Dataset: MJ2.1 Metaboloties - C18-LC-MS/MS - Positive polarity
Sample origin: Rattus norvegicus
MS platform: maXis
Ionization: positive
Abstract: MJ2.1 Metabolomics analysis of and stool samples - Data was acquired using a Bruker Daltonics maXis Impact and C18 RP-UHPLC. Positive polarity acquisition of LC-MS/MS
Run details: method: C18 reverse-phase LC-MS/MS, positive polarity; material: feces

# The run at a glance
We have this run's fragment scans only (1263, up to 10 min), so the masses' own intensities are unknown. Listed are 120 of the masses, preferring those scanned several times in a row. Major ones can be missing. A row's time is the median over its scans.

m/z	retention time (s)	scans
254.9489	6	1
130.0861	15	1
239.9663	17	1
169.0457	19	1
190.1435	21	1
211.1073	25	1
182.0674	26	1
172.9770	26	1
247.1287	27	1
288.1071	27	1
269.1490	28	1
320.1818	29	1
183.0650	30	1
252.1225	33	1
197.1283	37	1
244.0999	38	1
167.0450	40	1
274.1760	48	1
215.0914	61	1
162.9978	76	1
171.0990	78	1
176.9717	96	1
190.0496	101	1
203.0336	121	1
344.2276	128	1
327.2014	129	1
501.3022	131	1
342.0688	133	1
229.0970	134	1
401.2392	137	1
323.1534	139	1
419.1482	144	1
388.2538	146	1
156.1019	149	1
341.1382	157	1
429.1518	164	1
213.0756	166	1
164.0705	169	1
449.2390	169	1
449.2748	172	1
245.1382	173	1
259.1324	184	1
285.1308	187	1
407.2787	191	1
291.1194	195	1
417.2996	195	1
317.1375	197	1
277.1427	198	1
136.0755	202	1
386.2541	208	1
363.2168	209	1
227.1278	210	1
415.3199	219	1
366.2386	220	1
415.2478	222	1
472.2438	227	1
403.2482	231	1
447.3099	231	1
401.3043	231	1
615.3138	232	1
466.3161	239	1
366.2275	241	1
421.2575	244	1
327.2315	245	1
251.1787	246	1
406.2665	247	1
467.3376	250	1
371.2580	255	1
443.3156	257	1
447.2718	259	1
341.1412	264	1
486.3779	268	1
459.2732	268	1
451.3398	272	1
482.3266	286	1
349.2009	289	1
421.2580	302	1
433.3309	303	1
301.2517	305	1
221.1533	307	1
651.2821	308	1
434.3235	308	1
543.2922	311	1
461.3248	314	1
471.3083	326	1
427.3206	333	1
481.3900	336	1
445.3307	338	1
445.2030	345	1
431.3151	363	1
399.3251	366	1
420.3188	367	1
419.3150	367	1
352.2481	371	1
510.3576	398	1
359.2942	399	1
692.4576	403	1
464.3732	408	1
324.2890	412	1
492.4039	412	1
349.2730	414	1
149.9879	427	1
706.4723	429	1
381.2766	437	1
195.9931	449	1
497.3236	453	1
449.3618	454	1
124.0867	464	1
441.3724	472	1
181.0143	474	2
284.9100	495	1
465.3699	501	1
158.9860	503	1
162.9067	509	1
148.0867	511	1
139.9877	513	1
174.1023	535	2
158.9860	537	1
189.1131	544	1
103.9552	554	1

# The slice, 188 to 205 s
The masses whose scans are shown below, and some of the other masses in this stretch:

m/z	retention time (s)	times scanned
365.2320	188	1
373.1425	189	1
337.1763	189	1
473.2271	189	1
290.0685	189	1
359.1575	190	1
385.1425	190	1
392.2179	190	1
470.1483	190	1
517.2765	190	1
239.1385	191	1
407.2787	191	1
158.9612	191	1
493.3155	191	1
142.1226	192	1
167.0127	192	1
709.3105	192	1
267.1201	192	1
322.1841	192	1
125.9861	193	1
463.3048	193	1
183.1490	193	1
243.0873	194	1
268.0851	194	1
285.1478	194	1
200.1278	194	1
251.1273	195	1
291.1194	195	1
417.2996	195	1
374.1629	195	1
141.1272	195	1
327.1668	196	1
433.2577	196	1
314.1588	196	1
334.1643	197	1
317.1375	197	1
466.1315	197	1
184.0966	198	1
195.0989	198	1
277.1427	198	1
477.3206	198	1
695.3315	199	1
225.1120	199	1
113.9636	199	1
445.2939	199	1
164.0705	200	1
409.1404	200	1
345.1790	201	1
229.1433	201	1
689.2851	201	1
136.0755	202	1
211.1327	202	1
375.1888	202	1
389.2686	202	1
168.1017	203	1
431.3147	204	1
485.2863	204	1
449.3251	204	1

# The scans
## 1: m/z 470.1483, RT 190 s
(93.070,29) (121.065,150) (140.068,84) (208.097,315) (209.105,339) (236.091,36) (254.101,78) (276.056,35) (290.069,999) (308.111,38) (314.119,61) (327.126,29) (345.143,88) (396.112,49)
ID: Assigned product ions: 345.143 C18H21N2O5+, 208.097 C11H14NO3+, 121.065 C8H9O+. Best ion formula, uncertain: C22H24N5O5S+. (p = 0.58).
Ranked candidates for C22H23N5O5S [M+H]+: 22% Cc1cc(N(C)CCC(=O)OCCOc2ccccc2)ccc1N=Nc1ncc([N+](=O)[O-])s1; 78% not listed

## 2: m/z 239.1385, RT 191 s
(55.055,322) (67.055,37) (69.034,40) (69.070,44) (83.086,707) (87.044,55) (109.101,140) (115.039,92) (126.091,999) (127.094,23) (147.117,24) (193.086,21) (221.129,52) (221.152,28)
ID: Best ion formula, uncertain: C12H19N2O3+. (p = 0.82)

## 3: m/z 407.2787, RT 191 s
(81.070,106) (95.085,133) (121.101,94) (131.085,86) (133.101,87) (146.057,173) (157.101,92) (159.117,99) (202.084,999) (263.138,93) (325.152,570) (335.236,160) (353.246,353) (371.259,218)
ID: Neutral losses: 3 H2O to 353.246. C24H39O5+; most likely C24H38O5 as [M+H]+. No structure assigned. (p = 0.73). Likely class: Steroids and steroid derivatives. This scan alone may not settle the call.
Ranked candidates for C24H38O5 [M+H]+: 7% 7-Ketodeoxycholic acid, CC(CCC(=O)O)C1CCC2C3C(=O)CC4CC(O)CCC4(C)C3CC(O)C12C; 6% 2beta,3beta-Dihydroxy-6-oxo-5alpha-cholan-24-oic Acid, CC(CCC(=O)O)C1CCC2C3CC(=O)C4CC(O)C(O)CC4(C)C3CCC12C; 6% CC(CCC(=O)O)C1CCC2C(CC=O)C(C3(C)CCC(O)CC3=O)CCC12C; 5% CC(CCC(=O)O)C1CCC2C3C(=O)C(O)C4CC(O)CCC4(C)C3CCC12C; 4% CC(CCC(=O)O)C1CCC2C3C(O)CC4CC(O)CCC4(C)C3C(=O)CC12C; 72% not listed

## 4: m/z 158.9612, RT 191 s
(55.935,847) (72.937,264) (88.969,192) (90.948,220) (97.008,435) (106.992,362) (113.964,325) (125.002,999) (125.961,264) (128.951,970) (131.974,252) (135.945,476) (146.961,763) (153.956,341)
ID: Likely inorganic or metal-containing ion. (p = 0.80)

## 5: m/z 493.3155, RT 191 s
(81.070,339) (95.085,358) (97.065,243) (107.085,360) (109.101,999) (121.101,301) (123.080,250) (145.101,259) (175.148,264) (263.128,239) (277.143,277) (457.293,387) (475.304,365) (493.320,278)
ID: The ion is C28H45O7+. (p = 0.95)

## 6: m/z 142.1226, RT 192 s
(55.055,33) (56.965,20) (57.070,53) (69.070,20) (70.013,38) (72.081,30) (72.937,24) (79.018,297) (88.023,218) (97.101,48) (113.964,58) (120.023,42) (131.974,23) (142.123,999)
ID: Neutral losses: CH3NO to 97.101. Best ion formula, uncertain: C8H16NO+. The call may need more than this one scan.

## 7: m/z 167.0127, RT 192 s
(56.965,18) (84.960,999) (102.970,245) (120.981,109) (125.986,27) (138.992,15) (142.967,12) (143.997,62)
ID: Likely inorganic or metal-containing ion. (p = 0.80)

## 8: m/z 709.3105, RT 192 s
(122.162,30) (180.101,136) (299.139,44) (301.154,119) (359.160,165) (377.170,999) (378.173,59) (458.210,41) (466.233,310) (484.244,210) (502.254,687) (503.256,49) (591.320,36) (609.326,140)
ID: Candidate ion formulas, none certain: C41H45N2O9+, score 0.10. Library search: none.

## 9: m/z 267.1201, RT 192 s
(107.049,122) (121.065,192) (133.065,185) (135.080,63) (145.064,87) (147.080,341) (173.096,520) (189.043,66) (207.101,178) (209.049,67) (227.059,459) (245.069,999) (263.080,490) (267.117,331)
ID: Best ion formula, uncertain: C12H20NaO5+. This ion alone may not settle the call. Much of the strong signal is not assigned to this ion.

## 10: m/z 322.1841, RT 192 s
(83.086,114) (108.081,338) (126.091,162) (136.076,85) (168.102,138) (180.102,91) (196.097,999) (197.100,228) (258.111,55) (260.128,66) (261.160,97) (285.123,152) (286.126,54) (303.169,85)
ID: Low-mass fragments fit 136.076 C8H10NO+, 126.091 C7H12NO+, 108.081 C7H10N+, 83.086 C6H11+. Formula: undetermined. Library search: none.

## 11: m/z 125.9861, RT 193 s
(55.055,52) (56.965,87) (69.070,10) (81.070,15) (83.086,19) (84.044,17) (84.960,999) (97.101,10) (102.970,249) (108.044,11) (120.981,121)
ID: Reads as calcium adduct ion (CaC3H4NO2+). (p = 0.65)

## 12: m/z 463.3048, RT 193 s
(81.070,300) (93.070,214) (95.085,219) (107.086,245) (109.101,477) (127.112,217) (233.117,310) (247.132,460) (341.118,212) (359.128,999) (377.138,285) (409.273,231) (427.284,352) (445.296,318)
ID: Neutral losses: 2 H2O to 427.284, 3 H2O to 409.273. Low-mass fragments fit 127.112 C8H15O+, 109.101 C8H13+, 107.086 C8H11+, 95.085 C7H11+, 81.070 C6H9+. Formula: undetermined. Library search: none.

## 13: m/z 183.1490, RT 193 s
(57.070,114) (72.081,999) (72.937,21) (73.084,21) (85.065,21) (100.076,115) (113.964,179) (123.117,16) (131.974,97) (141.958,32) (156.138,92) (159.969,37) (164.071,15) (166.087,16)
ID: Peaks explained: 156.138 C9H18NO+, 100.076 C5H10NO+, 72.081 C4H10N+, 57.070 C4H9+. C10H19N2O+; most likely C10H18N2O as [M+H]+. No structure assigned. (p = 0.97)

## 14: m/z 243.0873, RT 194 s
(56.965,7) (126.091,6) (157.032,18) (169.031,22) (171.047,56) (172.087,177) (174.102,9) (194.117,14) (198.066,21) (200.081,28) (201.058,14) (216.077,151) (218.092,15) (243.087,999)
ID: Neutral losses: HCN to 216.077, HNCO to 200.081, CH3NO to 198.066. Tentatively lumichrome, Cc1cc2nc3[nH]c(=O)[nH]c(=O)c3nc2cc1C (C12H10N4O2, [M+H]+). This scan alone may not settle the call. (p = 0.53).
Ranked candidates for C12H10N4O2 [M+H]+: 53% lumichrome, Cc1cc2nc3[nH]c(=O)[nH]c(=O)c3nc2cc1C; 10% Cc1cc(C)c2nc3c(=O)[nH][nH]c(=O)c3nc2c1; 6% 6,9-dimethyl-1H-benzo[g]pteridine-2,4-dione, Cc1ccc(C)c2nc3c(=O)[nH]c(=O)[nH]c3nc12; 31% not listed

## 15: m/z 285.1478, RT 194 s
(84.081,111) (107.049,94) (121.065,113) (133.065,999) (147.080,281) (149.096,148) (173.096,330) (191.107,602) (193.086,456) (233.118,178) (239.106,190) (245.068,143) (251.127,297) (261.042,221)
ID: Neutral losses: C2H6O to 239.106. Low-mass fragments fit 149.096 C10H13O+, 121.065 C8H9O+, 107.049 C7H7O+, 84.081 C5H10N+. Formula: undetermined. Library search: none.

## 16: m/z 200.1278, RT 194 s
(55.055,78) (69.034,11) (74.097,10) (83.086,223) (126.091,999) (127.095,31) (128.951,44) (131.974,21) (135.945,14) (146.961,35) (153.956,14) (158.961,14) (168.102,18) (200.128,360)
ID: Assigned product ions: 126.091 C7H12NO+, 83.086 C6H11+. C10H18NO3+; most likely C10H17NO3 as [M+H]+. No structure assigned. (p = 0.96)

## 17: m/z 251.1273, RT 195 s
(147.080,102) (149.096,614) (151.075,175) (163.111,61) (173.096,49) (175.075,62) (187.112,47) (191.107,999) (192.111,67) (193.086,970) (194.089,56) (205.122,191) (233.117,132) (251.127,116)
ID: The ion is C14H19O4+. (p = 1.00)

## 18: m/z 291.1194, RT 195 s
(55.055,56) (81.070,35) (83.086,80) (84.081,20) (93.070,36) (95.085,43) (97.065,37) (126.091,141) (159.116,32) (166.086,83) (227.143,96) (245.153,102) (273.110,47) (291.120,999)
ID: Neutral losses: H2O to 273.110. Low-mass fragments fit 126.091 C7H12NO+, 97.065 C6H9O+, 95.085 C7H11+, 83.086 C6H11+, 55.055 C4H7+. Formula: undetermined. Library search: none.

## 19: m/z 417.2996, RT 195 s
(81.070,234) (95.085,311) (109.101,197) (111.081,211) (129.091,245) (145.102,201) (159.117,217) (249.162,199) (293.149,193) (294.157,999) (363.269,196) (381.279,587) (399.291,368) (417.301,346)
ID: Neutral losses: 2 H2O to 381.279, 3 H2O to 363.269. Assigned ions: 381.279 C26H37O2+, 159.117 C12H15+, 129.091 C7H13O2+, 111.081 C7H11O+, 95.085 C7H11+, 81.070 C6H9+. The ion is C26H41O4+. (p = 1.00)

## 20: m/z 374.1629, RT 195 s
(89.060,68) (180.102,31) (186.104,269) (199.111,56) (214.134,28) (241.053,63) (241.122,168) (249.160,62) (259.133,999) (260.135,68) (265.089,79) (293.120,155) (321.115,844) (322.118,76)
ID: Fragments: 321.115 C17H21O4S+, 293.120 C16H21O3S+, 259.133 C16H19O3+, 241.122 C16H17O2+. C17H28NO6S+; most likely C17H24O6S as [M+NH4]+. No structure assigned. (p = 0.94)

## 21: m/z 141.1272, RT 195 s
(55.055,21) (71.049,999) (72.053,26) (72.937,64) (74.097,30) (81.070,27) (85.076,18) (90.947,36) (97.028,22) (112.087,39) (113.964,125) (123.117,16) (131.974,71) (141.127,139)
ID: C9H17O+; most likely C9H16O as [M+H]+. No structure assigned. (p = 0.97).
Ranked candidates for C9H16O [M+H]+: 47% 3-nonen-2-one, CCCCCC=CC(C)=O; 9% nona-1,3-dien-1-ol, CCCCCC=CC=CO; 7% 6-methylocta-1,3-dien-1-ol, CCC(C)CC=CC=CO; 3% 6-methyloct-3-en-2-one, CCC(C)CC=CC(C)=O; 34% not listed

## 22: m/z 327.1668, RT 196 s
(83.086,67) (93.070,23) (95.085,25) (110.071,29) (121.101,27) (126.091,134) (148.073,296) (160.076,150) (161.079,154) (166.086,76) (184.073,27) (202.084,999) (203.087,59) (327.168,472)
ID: C17H24N2NaO3+; most likely C17H24N2O3 as [M+Na]+. No structure assigned. This scan alone may not settle the call. (p = 0.70)

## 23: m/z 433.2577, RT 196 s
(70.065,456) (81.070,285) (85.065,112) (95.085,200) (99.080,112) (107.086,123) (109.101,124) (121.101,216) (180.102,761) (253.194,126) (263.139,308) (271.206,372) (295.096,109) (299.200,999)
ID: Neutral losses: C6H10O5 to 271.206, C6H12O6 to 253.194. Low-mass fragments fit 121.101 C9H13+, 109.101 C8H13+, 95.085 C7H11+, 81.070 C6H9+, 70.065 C4H8N+. Formula: undetermined. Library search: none.

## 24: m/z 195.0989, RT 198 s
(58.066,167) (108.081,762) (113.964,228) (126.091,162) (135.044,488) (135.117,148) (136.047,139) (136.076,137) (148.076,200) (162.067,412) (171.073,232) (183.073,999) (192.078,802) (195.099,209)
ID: Best ion formula, uncertain: C9H16NaO3+. The call may need more than this one scan. Much of the strong signal is not assigned to this ion.

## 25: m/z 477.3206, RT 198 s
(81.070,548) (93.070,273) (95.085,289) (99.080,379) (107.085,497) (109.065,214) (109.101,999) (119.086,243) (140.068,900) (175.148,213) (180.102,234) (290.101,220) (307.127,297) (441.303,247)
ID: Assigned ions: 109.101 C8H13+, 107.085 C8H11+, 99.080 C6H11O+, 81.070 C6H9+. Best ion formula, uncertain: C28H45O6+. (p = 0.51)

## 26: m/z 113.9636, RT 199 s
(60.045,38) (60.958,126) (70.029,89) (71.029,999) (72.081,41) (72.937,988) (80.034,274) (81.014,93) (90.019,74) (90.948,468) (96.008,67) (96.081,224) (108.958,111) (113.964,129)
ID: Reads as iron adduct ion (FeC2H4NO+). This scan alone may not settle the call. (p = 0.95)

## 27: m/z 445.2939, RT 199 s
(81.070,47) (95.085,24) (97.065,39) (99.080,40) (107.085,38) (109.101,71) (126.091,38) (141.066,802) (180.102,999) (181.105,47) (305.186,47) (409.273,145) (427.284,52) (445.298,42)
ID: Neutral losses: 2 H2O to 409.273. Best ion formula, uncertain: C27H41O5+. This scan alone may not settle the call. Much of the strong signal is not assigned to this ion.

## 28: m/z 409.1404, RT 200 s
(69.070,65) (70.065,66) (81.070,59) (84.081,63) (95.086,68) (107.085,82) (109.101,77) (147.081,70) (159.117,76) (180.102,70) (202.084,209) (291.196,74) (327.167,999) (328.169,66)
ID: Low-mass fragments fit 159.117 C12H15+, 109.101 C8H13+, 107.085 C8H11+, 95.086 C7H11+, 70.065 C4H8N+. Formula: undetermined. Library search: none.

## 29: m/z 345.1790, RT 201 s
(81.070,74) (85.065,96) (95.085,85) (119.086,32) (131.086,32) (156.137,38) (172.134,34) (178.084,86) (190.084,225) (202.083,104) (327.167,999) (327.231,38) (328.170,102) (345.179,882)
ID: Low-mass fragments fit 95.085 C7H11+, 85.065 C5H9O+, 81.070 C6H9+. Formula: undetermined. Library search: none.

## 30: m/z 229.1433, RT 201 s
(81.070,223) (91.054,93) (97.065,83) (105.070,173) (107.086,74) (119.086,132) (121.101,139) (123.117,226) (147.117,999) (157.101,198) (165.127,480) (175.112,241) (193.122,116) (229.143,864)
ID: Assigned ions: 165.127 C11H17O+, 147.117 C11H15+. [M+H]+ of C12H20O4. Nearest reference: FA 12:2;O2; the fit is partial.

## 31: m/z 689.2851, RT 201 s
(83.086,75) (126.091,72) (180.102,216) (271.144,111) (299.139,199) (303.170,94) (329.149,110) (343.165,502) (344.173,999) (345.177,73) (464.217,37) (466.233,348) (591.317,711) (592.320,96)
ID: Low-mass fragments fit 126.091 C7H12NO+, 83.086 C6H11+. Formula: undetermined. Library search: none.

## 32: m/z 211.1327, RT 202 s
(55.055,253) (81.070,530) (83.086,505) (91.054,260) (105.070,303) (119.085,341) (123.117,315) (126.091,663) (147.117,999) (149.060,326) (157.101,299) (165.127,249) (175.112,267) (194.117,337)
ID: Appears at about the same time as scan 30, and together they fit one molecule, C12H20O4, as [M+H]+ there and [M+H-H2O]+ here. That would make the ion C12H19O3+.

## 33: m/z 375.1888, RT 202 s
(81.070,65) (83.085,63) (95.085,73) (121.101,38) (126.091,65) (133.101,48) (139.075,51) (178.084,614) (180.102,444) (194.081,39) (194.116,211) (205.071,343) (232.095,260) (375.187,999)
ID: Best ion formula, uncertain: C18H28N2NaO5+. This ion alone may not settle the call. (p = 0.85)

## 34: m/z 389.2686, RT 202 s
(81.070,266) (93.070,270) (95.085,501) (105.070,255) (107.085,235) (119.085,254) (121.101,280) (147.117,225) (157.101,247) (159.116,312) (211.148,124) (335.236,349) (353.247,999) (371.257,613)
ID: Neutral losses: H2O to 371.257, 2 H2O to 353.247, 3 H2O to 335.236. C24H37O4+; most likely C24H40O6 as [M+H-2H2O]+. No structure assigned. (p = 0.80).
Ranked candidates: 11% 3beta,7alpha,12alpha-Trihydroxychol-5-en-24-oic Acid, CC(CCC(=O)O)C1CCC2C3C(O)C=C4CC(O)CCC4(C)C3CC(O)C12C as [M+H-H2O]+; 5% CC(CCC(=O)O)C1CCC2C3C(O)C(O)C4CC(O)CCC4(C)C3CC(O)C12C as [M+H-2H2O]+; 4% CC(CCC(=O)O)C1CCC2C3C(=O)C(O)C4CC(O)CCC4(C)C3CCC12C as [M+H-H2O]+; 80% not listed

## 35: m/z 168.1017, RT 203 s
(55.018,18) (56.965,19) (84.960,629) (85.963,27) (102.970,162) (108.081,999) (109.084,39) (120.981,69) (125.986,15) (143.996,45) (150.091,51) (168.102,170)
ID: Peaks explained: 150.091 C9H12NO+, 108.081 C7H10N+. C9H14NO2+; most likely C9H13NO2 as [M+H]+. No structure assigned. (p = 0.98)

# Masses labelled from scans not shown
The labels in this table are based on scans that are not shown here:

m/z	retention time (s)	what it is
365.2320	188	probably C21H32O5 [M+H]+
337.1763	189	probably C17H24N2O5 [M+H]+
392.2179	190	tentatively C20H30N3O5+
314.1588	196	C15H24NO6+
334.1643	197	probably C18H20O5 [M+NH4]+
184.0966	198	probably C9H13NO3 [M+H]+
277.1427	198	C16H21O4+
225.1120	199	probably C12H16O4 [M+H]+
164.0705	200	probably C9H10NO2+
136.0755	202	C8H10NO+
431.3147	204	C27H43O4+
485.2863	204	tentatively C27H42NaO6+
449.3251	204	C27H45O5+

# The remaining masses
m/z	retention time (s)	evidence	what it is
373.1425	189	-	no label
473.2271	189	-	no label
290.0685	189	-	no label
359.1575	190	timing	probably [M+Na]+ of the molecule that gives 337.1763 (C17H24N2O5)
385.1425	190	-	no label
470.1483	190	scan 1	tentatively C22H24N5O5S+
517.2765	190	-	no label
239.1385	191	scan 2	tentatively C12H19N2O3+
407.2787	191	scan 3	probably C24H38O5 [M+H]+
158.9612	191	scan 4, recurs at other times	probably an inorganic or metal-containing ion (perhaps background, or a peak's tail)
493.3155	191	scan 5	C28H45O7+
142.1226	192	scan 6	tentatively C8H16NO+
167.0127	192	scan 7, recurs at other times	probably an inorganic or metal-containing ion (perhaps background, or a peak's tail)
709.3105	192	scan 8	no label
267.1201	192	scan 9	tentatively C12H20NaO5+ (the spectrum may be mixed)
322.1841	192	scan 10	no label
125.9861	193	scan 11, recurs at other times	probably a calcium adduct ion (perhaps background, or a peak's tail)
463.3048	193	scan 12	no label
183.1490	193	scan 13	probably C10H18N2O [M+H]+
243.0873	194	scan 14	tentatively lumichrome, C12H10N4O2 [M+H]+
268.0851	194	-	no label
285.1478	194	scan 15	no label
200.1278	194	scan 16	probably C10H17NO3 [M+H]+
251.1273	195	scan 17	C14H19O4+
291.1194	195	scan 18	no label
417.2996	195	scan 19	C26H41O4+
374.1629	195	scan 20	probably C17H24O6S [M+NH4]+
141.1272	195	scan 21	probably C9H16O [M+H]+
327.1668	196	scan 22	probably C17H24N2O3 [M+Na]+
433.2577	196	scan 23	no label
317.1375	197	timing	probably [M+H]+ of the molecule that gives 334.1643 (C18H20O5)
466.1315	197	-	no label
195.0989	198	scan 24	tentatively C9H16NaO3+ (the spectrum may be mixed)
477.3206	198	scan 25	tentatively C28H45O6+
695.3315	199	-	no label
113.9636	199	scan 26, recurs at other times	probably an iron adduct ion (perhaps background, or a peak's tail)
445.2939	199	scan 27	tentatively C27H41O5+ (the spectrum may be mixed)
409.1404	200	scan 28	no label
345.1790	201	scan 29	no label
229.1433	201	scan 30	tentatively FA 12:2;O2 or an isomer, C12H20O4 [M+H]+
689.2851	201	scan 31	no label
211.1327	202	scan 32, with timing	probably [M+H-H2O]+ of the molecule that gives 229.1433 (tentatively FA 12:2;O2 or an isomer)
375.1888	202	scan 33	tentatively C18H28N2NaO5+
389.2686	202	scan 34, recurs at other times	probably C24H40O6 [M+H-2H2O]+ (perhaps background, or a peak's tail)
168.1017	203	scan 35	probably C9H13NO2 [M+H]+

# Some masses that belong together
- At 189 s, 2 masses probably come from one molecule, C17H24N2O5: 337.1763 [M+H]+ and 359.1575 [M+Na]+.
- At 197 s, 2 masses probably come from one molecule, C18H20O5: 334.1643 [M+NH4]+ and 317.1375 [M+H]+.
- At 201 s, 2 masses probably come from one molecule, tentatively FA 12:2;O2 or an isomer (C12H20O4): 229.1433 [M+H]+ and 211.1327 [M+H-H2O]+.